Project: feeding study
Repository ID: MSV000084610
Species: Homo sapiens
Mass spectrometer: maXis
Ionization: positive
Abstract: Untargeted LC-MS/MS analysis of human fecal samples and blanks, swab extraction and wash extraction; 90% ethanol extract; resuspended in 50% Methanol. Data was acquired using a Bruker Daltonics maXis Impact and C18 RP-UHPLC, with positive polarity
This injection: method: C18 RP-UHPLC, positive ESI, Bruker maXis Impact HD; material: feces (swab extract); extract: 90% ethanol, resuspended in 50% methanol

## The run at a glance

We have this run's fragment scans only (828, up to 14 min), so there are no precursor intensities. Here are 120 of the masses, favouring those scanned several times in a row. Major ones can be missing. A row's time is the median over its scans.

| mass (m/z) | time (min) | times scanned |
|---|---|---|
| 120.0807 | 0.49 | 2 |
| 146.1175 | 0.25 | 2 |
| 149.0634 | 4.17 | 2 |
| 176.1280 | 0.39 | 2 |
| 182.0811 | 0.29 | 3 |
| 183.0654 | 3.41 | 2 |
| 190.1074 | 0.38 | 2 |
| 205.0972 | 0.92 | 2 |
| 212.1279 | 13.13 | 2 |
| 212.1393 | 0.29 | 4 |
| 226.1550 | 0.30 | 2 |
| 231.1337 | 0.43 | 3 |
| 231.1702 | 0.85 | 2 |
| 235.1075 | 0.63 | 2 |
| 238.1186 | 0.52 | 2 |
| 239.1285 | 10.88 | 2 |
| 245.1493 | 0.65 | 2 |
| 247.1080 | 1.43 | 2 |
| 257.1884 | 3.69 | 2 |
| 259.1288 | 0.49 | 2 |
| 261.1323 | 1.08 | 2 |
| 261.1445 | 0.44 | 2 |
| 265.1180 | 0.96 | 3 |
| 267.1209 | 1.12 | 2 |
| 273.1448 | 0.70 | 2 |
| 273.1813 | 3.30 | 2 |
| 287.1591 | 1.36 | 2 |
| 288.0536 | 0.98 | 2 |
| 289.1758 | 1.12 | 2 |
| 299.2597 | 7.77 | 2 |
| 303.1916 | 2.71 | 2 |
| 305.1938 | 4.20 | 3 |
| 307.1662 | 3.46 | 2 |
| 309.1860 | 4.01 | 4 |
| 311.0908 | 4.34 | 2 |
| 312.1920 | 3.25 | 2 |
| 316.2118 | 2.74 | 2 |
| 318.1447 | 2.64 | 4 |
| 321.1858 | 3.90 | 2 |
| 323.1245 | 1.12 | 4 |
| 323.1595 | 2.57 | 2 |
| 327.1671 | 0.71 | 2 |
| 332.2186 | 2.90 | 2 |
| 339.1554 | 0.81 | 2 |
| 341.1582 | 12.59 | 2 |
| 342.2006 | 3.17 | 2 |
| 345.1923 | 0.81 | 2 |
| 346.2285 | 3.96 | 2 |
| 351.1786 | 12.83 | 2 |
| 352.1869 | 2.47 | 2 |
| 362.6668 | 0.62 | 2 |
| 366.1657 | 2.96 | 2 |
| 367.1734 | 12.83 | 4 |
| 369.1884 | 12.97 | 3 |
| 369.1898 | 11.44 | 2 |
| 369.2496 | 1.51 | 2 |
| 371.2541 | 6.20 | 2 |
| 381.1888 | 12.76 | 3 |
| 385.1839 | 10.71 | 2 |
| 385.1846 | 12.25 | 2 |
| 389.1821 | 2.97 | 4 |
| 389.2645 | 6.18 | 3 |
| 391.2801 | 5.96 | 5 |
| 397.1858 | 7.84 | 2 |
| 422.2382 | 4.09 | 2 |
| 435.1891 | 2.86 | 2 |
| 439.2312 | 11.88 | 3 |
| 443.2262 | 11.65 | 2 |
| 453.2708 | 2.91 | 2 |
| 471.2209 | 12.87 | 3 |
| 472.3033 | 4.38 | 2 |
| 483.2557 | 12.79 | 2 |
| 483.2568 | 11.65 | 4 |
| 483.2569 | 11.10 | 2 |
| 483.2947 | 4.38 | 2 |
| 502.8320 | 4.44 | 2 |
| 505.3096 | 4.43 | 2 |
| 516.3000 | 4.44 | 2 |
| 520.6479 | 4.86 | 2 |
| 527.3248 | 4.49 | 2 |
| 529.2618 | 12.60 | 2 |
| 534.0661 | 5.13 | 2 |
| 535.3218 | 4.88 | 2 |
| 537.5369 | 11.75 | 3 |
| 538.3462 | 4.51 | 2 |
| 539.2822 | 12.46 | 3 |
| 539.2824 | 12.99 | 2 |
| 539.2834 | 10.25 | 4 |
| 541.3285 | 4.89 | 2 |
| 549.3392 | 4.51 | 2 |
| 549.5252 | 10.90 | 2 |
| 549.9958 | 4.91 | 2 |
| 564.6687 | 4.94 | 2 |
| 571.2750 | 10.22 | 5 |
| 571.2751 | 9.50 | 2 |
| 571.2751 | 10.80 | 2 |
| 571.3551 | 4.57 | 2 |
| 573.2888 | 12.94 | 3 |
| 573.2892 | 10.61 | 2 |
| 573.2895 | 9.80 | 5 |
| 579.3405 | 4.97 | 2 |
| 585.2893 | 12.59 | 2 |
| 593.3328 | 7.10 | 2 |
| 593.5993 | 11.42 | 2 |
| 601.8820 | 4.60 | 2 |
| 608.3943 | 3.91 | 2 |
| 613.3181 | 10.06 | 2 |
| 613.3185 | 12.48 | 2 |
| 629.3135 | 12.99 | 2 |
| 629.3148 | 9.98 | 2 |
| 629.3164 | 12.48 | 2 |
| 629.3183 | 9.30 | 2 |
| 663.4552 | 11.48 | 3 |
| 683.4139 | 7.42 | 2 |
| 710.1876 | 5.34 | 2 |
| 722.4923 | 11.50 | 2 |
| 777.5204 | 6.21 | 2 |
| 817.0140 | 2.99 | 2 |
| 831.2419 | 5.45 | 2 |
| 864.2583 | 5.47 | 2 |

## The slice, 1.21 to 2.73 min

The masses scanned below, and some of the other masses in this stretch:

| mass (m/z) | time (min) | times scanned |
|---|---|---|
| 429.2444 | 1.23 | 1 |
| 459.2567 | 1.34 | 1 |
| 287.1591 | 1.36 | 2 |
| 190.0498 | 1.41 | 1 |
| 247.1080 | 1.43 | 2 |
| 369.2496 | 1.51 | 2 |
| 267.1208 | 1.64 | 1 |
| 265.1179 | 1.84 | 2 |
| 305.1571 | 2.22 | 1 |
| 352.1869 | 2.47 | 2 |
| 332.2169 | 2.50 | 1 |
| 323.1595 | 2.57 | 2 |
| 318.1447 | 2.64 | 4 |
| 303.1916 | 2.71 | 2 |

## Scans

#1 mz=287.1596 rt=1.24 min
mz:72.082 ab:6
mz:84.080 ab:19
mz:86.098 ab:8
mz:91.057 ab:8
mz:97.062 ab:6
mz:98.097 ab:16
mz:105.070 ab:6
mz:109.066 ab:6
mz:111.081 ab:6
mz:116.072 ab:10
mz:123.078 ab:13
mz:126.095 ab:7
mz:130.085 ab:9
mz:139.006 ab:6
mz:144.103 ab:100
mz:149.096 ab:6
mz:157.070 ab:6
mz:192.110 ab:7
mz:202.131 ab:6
Ion formula probably C13H23N2O5+. A better scan would help confirm this. Confidence 0.70.
Peaks:
- 72.082 C4H10N+
- 84.080 C5H10N+
- 86.098 C5H12N+
- 98.097 C6H12N+ (C7H11NO5 lost)
- 105.070 C8H9+ (C5H14N2O5 lost)
- 109.066 C7H9O+ (C6H14N2O4 lost)
- 111.081 C7H11O+ (C6H12N2O4 lost)
- 116.072 C5H10NO2+ (C8H13NO3 lost)
- 130.085 C6H12NO2+ (C7H11NO3 lost)
- 144.103 C7H14NO2+ (C6H9NO3 lost)
- 149.096 C10H13O+ (C3H10N2O4 lost)

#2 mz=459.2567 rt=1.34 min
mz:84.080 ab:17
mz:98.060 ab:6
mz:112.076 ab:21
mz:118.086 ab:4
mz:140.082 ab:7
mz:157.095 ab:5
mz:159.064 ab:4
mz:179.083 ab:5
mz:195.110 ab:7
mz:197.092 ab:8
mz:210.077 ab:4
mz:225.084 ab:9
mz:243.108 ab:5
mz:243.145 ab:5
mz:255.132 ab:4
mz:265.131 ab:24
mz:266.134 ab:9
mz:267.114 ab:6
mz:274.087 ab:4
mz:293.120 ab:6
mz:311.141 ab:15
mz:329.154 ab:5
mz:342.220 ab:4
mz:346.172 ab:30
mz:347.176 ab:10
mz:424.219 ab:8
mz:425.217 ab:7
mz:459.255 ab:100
Losses from the precursor: H2O + NH3 to 424.219. Low-mass fragments fit 118.086 C5H12NO2+, 84.080 C5H10N+. Possible markers: 84.080 (lysine or pipecolate immonium). No confident formula. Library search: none.

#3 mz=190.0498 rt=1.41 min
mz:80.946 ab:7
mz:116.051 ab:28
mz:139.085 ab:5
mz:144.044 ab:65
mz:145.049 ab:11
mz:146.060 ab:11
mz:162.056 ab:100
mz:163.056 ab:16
Likely Kynurenic acid, O=C(O)c1cc(=O)c2ccccc2[nH]1 (C10H7NO3, [M+H]+). Confidence 0.78. Likely class: Quinolines and derivatives.
Candidates for C10H7NO3 [M+H]+, with the chance of each:
- 78% Kynurenic acid, O=C(O)c1cc(=O)c2ccccc2[nH]1
- 5% 8-hydroxy-2-quinolinecarboxylic acid, O=C(O)c1ccc2cccc(O)c2n1
- 17% other
Peaks:
- 116.051 C8H6N+ (C2H2O3 lost)
- 144.044 C9H6NO+ (CH2O2 lost)
- 146.060 C9H8NO+ (CO2 lost)
- 162.056 C9H8NO2+ (CO lost)

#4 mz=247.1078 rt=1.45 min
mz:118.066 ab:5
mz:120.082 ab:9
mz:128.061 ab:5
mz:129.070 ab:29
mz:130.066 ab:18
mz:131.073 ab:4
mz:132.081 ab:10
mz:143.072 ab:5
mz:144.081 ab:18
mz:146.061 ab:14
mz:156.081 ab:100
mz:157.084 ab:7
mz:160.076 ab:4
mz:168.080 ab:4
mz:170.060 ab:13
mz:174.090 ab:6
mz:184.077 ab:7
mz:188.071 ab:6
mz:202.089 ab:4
C13H15N2O3+; most likely C13H14N2O3 as [M+H]+. No structure assigned. Confidence 0.98.
Candidates for C13H14N2O3 [M+H]+, with the chance of each:
- 38% O=C(O)C1Cc2c([nH]c3ccccc23)C(CO)N1
- 4% 3-(2-acetyl-1H-indol-3-yl)-2-aminopropanoic acid, CC(=O)c1[nH]c2ccccc2c1CC(N)C(=O)O
- 3% 3-(3-acetylindol-3-yl)-2-aminopropanoic acid, CC(=O)C1(CC(N)C(=O)O)C=Nc2ccccc21
- 55% other
Peaks:
- 118.066 C8H8N+ (C5H7NO3 lost)
- 120.082 C8H10N+ (C5H5NO3 lost)
- 129.070 C10H9+ (C3H6N2O3 lost)
- 130.066 C9H8N+ (C4H7NO3 lost)
- 132.081 C9H10N+ (C4H5NO3 lost)
- 144.081 C10H10N+ (C3H5NO3 lost)
- 146.061 C9H8NO+ (C4H7NO2 lost)
- 156.081 C11H10N+ (C2H5NO3 lost)
- 160.076 C10H10NO+ (C3H5NO2 lost)
- 168.080 C12H10N+ (CH5NO3 lost)
- 170.060 C11H8NO+ (C2H7NO2 lost)
- 174.090 C11H12NO+ (C2H3NO2 lost)
- 184.077 C12H10NO+ (CH5NO2 lost)
- 188.071 C11H10NO2+ (C2H5NO lost)

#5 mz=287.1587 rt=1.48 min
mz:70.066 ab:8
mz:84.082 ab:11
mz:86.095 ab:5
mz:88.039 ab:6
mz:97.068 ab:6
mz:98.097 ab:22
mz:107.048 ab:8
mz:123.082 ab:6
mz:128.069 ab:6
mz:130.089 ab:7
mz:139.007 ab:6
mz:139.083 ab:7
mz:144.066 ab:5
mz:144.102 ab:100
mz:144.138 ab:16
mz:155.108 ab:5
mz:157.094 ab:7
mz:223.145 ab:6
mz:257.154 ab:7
Ion formula probably C13H23N2O5+. A better scan would help confirm this. Confidence 0.66.
Peaks:
- 70.066 C4H8N+
- 84.082 C5H10N+
- 86.095 C5H12N+
- 88.039 C3H6NO2+ (C10H17NO3 lost)
- 98.097 C6H12N+ (C7H11NO5 lost)
- 107.048 C7H7O+ (C6H16N2O4 lost)
- 123.082 C8H11O+ (C5H12N2O4 lost)
- 144.066 C6H10NO3+ (C7H13NO2 lost)
- 144.102 C7H14NO2+ (C6H9NO3 lost)
- 144.138 C8H18NO+ (C5H5NO4 lost)
- 155.108 C9H15O2+ (C4H8N2O3 lost)
- 223.145 C12H19N2O2+ (CH2O2 + H2O lost)

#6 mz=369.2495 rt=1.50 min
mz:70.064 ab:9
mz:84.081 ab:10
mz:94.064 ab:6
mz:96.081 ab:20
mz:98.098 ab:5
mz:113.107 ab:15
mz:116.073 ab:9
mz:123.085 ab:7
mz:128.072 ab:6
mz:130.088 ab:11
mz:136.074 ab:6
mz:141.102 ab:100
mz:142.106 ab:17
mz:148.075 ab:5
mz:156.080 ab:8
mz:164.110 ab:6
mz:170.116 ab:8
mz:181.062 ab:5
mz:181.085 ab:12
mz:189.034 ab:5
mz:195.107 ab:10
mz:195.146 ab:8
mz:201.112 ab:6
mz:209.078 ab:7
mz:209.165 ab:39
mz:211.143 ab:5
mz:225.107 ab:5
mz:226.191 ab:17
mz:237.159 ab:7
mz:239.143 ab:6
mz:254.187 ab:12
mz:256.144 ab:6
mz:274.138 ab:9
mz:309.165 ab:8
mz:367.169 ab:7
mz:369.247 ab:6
Ion formula probably C18H33N4O4+. Confidence 0.60.
Peaks:
- 70.064 C4H8N+
- 84.081 C5H10N+
- 94.064 C6H8N+
- 96.081 C6H10N+
- 98.098 C6H12N+
- 113.107 C6H13N2+
- 128.072 C6H10NO2+
- 130.088 C6H12NO2+
- 141.102 C7H13N2O+
- 148.075 C9H10NO+
- 156.080 C11H10N+
- 181.062 C8H9N2O3+ (C10H24N2O lost)
- 181.085 C10H13O3+ (C8H20N4O lost)
- 195.107 C5H15N4O4+ (C13H18 lost)
- 195.146 C6H19N4O3+ (C12H14O lost)
- 209.165 C12H21N2O+ (C6H12N2O3 lost)
- 211.143 C11H19N2O2+ (C7H14N2O2 lost)
- 226.191 C12H24N3O+ (C6H9NO3 lost)
- 237.159 C13H21N2O2+ (C5H12N2O2 lost)
- 254.187 C13H24N3O2+ (C5H9NO2 lost)
- 256.144 C15H18N3O+
- 369.247 C18H33N4O4+ precursor

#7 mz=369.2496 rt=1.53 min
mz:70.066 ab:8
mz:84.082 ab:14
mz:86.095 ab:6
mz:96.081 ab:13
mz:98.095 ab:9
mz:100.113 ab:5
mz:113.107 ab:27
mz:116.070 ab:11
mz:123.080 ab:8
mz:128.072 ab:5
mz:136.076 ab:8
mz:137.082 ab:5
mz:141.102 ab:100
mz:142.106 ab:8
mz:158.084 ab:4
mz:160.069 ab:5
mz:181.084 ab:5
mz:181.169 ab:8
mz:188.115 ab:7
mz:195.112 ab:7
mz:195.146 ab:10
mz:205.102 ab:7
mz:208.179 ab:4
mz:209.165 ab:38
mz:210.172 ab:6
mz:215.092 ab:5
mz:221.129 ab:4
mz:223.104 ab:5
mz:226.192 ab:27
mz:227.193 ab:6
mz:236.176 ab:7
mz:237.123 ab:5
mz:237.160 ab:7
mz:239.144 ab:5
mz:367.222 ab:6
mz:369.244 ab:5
Ion formula probably C18H33N4O4+. Confidence 0.60.
Peaks:
- 70.066 C4H8N+
- 84.082 C5H10N+
- 86.095 C5H12N+
- 96.081 C6H10N+
- 98.095 C6H12N+
- 100.113 C6H14N+
- 113.107 C6H13N2+
- 116.070 C5H10NO2+
- 123.080 C8H11O+
- 128.072 C6H10NO2+
- 136.076 C8H10NO+
- 141.102 C7H13N2O+
- 181.169 C11H21N2+ (C7H12N2O4 lost)
- 195.112 C10H15N2O2+ (C8H18N2O2 lost)
- 195.146 C6H19N4O3+ (C12H14O lost)
- 209.165 C12H21N2O+ (C6H12N2O3 lost)
- 221.129 C12H17N2O2+ (C6H16N2O2 lost)
- 226.192 C12H24N3O+ (C6H9NO3 lost)
- 236.176 C13H22N3O+ (C5H11NO3 lost)
- 237.123 C12H17N2O3+ (C6H16N2O lost)
- 237.160 C13H21N2O2+ (C5H12N2O2 lost)

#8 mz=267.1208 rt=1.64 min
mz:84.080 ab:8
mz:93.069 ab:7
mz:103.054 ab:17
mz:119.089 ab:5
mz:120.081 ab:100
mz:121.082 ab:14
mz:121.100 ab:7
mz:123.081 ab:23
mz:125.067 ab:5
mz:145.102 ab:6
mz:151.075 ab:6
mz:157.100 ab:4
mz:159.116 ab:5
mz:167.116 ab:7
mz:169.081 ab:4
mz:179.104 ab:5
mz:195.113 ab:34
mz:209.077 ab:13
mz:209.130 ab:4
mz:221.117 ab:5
Low-mass fragments fit 120.081 C8H10N+, 84.080 C5H10N+. Possible markers: 120.081 (phenylalanine immonium). No confident formula. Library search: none.

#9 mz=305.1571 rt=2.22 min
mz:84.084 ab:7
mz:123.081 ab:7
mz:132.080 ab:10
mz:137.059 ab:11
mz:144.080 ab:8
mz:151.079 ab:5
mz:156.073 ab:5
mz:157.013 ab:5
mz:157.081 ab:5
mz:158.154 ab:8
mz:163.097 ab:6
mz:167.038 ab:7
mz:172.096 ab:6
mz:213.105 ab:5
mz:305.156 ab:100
Ion formula probably C12H26NaO7+. This ion alone may not settle the call.

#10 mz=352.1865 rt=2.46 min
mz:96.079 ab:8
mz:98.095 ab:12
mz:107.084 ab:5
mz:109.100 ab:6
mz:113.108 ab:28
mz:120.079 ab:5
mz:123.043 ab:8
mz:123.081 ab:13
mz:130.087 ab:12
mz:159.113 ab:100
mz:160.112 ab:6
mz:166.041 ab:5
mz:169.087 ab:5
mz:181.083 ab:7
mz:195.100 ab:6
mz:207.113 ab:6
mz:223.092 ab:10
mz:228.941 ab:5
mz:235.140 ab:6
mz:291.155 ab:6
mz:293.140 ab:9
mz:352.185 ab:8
Low-mass fragments fit 113.108 C6H13N2+, 98.095 C6H12N+. Formula candidates: C17H26N3O5+ 0.17. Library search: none.

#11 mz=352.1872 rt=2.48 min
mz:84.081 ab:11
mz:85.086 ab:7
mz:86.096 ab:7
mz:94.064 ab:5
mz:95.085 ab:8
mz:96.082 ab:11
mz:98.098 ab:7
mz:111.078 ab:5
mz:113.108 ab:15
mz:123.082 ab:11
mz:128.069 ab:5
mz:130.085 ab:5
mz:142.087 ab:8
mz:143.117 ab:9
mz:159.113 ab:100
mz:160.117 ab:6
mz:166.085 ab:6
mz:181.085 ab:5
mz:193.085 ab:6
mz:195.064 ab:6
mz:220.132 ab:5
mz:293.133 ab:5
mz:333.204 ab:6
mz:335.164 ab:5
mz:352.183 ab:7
Formula candidates: C17H26N3O5+ 0.59. The first would be C17H25N3O5 as [M+H]+. Assuming C17H26N3O5+: peaks explained: 220.132 C13H18NO2+, 195.064 C10H11O4+, 193.085 C11H13O3+, 166.085 C9H12NO2+, 159.113 C7H15N2O2+, 143.117 C7H15N2O+, 142.087 C7H12NO2+, 130.085 C6H12NO2+, 128.069 C6H10NO2+, 123.082 C8H11O+, 113.108 C6H13N2+, 98.098 C6H12N+, 96.082 C6H10N+, 95.085 C7H11+, 94.064 C6H8N+, 86.096 C5H12N+, 84.081 C5H10N+. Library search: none.

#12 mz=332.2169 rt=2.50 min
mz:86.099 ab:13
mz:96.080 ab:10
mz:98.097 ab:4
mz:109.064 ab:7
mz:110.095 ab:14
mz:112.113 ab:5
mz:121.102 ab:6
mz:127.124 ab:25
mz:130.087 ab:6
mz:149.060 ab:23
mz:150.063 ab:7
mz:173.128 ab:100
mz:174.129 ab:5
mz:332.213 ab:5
C15H30N3O5+; most likely C15H29N3O5 as [M+H]+. No structure assigned. Confidence 0.93. Likely class: Carboxylic acids and derivatives.
Peaks:
- 96.080 C6H10N+
- 98.097 C6H12N+
- 109.064 C7H9O+
- 110.095 C7H12N+
- 112.113 C7H14N+
- 121.102 C9H13+
- 127.124 C7H15N2+
- 130.087 C6H12NO2+
- 149.060 C9H9O2+
- 173.128 C8H17N2O2+ (C7H13NO3 lost)

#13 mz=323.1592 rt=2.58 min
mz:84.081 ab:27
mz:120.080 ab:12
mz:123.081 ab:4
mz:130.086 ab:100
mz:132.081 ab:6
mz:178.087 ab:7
C16H23N2O5+; most likely C16H22N2O5 as [M+H]+. No structure assigned. Confidence 0.96. Likely class: Carboxylic acids and derivatives.
Candidates for C16H22N2O5 [M+H]+, with the chance of each:
- 14% CC(C)C(NCC(=O)O)C(=O)NC(Cc1ccccc1)C(=O)O (in silico)
- 3% CC(C)C(NCC(=O)NC(Cc1ccccc1)C(=O)O)C(=O)O (in silico)
- 83% other
Peaks:
- 84.081 C5H10N+
- 120.080 C8H10N+
- 123.081 C8H11O+
- 130.086 C6H12NO2+ (C10H11NO3 lost)
- 132.081 C9H10N+ (C7H13NO5 lost)
- 178.087 C10H12NO2+ (C6H11NO3 lost)

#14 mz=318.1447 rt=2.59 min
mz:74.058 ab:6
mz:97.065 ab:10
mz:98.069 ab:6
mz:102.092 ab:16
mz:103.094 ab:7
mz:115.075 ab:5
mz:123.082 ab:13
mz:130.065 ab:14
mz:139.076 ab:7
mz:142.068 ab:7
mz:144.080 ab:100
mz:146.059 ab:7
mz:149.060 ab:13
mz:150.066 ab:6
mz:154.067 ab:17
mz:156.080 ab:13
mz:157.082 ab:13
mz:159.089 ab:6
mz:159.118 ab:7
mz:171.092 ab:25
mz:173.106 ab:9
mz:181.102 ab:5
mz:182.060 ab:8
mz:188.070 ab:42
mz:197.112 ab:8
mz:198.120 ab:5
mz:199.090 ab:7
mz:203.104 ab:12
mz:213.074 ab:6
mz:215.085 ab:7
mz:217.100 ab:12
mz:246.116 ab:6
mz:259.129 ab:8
C16H20N3O4+; most likely C16H19N3O4 as [M+H]+. No structure assigned. Confidence 0.77.
Peaks:
- 97.065 C6H9O+
- 102.092 C5H12NO+
- 115.075 C6H11O2+
- 123.082 C8H11O+ (C8H9N3O3 lost)
- 130.065 C9H8N+ (C7H12N2O4 lost)
- 139.076 C8H11O2+ (C8H9N3O2 lost)
- 144.080 C10H10N+ (C6H10N2O4 lost)
- 146.059 C9H8NO+ (C7H12N2O3 lost)
- 149.060 C9H9O2+ (C7H11N3O2 lost)
- 150.066 C7H8N3O+ (C9H12O3 lost)
- 154.067 C11H8N+ (C5H12N2O4 lost)
- 156.080 C11H10N+ (C5H10N2O4 lost)
- 159.118 C12H15+ (C4H5N3O4 lost)
- 171.092 C11H11N2+ (C5H9NO4 lost)
- 173.106 C11H13N2+ (C5H7NO4 lost)
- 181.102 C14H13+ (C2H7N3O4 lost)
- 182.060 C12H8NO+ (C4H12N2O3 lost)
- 188.070 C11H10NO2+ (C5H10N2O2 lost)
- 203.104 C8H15N2O4+ (C8H5N lost)

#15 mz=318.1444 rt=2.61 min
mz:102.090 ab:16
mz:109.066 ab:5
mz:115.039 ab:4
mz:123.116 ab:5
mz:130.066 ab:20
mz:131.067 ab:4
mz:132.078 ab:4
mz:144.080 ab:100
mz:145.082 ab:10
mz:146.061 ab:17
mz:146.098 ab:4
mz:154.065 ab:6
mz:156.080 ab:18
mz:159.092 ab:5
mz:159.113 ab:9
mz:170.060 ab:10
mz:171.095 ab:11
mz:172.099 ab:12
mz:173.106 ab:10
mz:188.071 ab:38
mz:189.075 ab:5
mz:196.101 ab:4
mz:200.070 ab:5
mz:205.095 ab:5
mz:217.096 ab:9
Ion formula probably C16H20N3O4+. Confidence 0.65.
Peaks:
- 102.090 C5H12NO+
- 109.066 C7H9O+
- 115.039 C5H7O3+
- 123.116 C9H15+ (C7H5N3O4 lost)
- 130.066 C9H8N+ (C7H12N2O4 lost)
- 132.078 C4H10N3O2+ (C12H10O2 lost)
- 144.080 C10H10N+ (C6H10N2O4 lost)
- 146.061 C9H8NO+ (C7H12N2O3 lost)
- 146.098 C10H12N+ (C6H8N2O4 lost)
- 154.065 C11H8N+ (C5H12N2O4 lost)
- 156.080 C11H10N+ (C5H10N2O4 lost)
- 159.092 C10H11N2+ (C6H9NO4 lost)
- 159.113 C7H15N2O2+ (C9H5NO2 lost)
- 170.060 C11H8NO+ (C5H12N2O3 lost)
- 173.106 C11H13N2+ (C5H7NO4 lost)
- 188.071 C11H10NO2+ (C5H10N2O2 lost)
- 200.070 C12H10NO2+ (C4H10N2O2 lost)
- 217.096 C12H13N2O2+ (C4H7NO2 lost)

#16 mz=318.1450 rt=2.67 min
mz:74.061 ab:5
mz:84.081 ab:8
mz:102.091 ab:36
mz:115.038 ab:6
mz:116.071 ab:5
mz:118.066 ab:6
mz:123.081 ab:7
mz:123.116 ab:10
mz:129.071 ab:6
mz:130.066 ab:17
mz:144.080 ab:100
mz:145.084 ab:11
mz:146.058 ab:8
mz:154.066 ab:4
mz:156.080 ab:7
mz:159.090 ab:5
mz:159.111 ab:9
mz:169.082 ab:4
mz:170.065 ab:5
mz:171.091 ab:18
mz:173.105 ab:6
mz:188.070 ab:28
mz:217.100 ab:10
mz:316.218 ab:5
Ion formula probably C16H20N3O4+. Confidence 0.65.
Peaks:
- 74.061 C3H8NO+
- 84.081 C5H10N+
- 102.091 C5H12NO+
- 115.038 C5H7O3+
- 116.071 C5H10NO2+
- 118.066 C8H8N+
- 123.081 C8H11O+ (C8H9N3O3 lost)
- 123.116 C9H15+ (C7H5N3O4 lost)
- 129.071 C10H9+ (C6H11N3O4 lost)
- 130.066 C9H8N+ (C7H12N2O4 lost)
- 144.080 C10H10N+ (C6H10N2O4 lost)
- 154.066 C11H8N+ (C5H12N2O4 lost)
- 156.080 C11H10N+ (C5H10N2O4 lost)
- 159.090 C10H11N2+ (C6H9NO4 lost)
- 171.091 C11H11N2+ (C5H9NO4 lost)
- 188.070 C11H10NO2+ (C5H10N2O2 lost)

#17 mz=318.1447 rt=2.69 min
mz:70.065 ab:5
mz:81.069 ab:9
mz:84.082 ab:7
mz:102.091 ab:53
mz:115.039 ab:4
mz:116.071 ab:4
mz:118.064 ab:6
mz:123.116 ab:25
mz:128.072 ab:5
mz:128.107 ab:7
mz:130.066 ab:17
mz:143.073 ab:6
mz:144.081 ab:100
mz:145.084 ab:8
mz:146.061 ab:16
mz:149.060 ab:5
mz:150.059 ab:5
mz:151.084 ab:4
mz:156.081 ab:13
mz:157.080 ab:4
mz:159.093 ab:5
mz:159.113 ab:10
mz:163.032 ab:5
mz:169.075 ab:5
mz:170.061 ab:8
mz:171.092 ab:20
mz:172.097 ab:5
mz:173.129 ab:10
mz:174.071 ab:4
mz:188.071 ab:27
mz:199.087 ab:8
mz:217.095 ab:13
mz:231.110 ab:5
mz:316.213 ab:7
Ion formula probably C16H20N3O4+. Confidence 0.65.
Peaks:
- 70.065 C4H8N+
- 81.069 C6H9+
- 84.082 C5H10N+
- 102.091 C5H12NO+
- 115.039 C5H7O3+
- 116.071 C5H10NO2+
- 118.064 C8H8N+
- 123.116 C9H15+ (C7H5N3O4 lost)
- 128.107 C7H14NO+ (C9H6N2O3 lost)
- 130.066 C9H8N+ (C7H12N2O4 lost)
- 144.081 C10H10N+ (C6H10N2O4 lost)
- 146.061 C9H8NO+ (C7H12N2O3 lost)
- 149.060 C9H9O2+ (C7H11N3O2 lost)
- 156.081 C11H10N+ (C5H10N2O4 lost)
- 159.093 C10H11N2+ (C6H9NO4 lost)
- 159.113 C7H15N2O2+ (C9H5NO2 lost)
- 169.075 C11H9N2+ (C5H11NO4 lost)
- 170.061 C11H8NO+ (C5H12N2O3 lost)
- 171.092 C11H11N2+ (C5H9NO4 lost)
- 188.071 C11H10NO2+ (C5H10N2O2 lost)
- 199.087 C12H11N2O+ (C4H9NO3 lost)

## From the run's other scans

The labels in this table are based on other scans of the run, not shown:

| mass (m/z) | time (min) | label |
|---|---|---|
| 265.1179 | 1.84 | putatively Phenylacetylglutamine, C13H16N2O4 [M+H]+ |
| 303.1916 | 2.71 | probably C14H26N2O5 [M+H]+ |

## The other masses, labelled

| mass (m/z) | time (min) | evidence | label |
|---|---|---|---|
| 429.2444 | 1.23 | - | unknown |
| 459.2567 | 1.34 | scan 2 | unknown |
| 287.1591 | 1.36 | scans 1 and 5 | tentatively C13H23N2O5+ |
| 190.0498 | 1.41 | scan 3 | likely Kynurenic acid, C10H7NO3 [M+H]+ |
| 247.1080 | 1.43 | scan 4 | probably C13H14N2O3 [M+H]+ |
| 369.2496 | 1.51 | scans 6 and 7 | tentatively C18H33N4O4+ |
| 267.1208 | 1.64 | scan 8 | unknown |
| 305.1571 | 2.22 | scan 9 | tentatively C12H26NaO7+ |
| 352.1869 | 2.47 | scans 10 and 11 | unknown |
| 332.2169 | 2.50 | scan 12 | probably C15H29N3O5 [M+H]+ |
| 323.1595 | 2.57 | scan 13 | probably C16H22N2O5 [M+H]+ |
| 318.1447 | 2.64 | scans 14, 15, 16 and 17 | probably C16H19N3O4 [M+H]+ |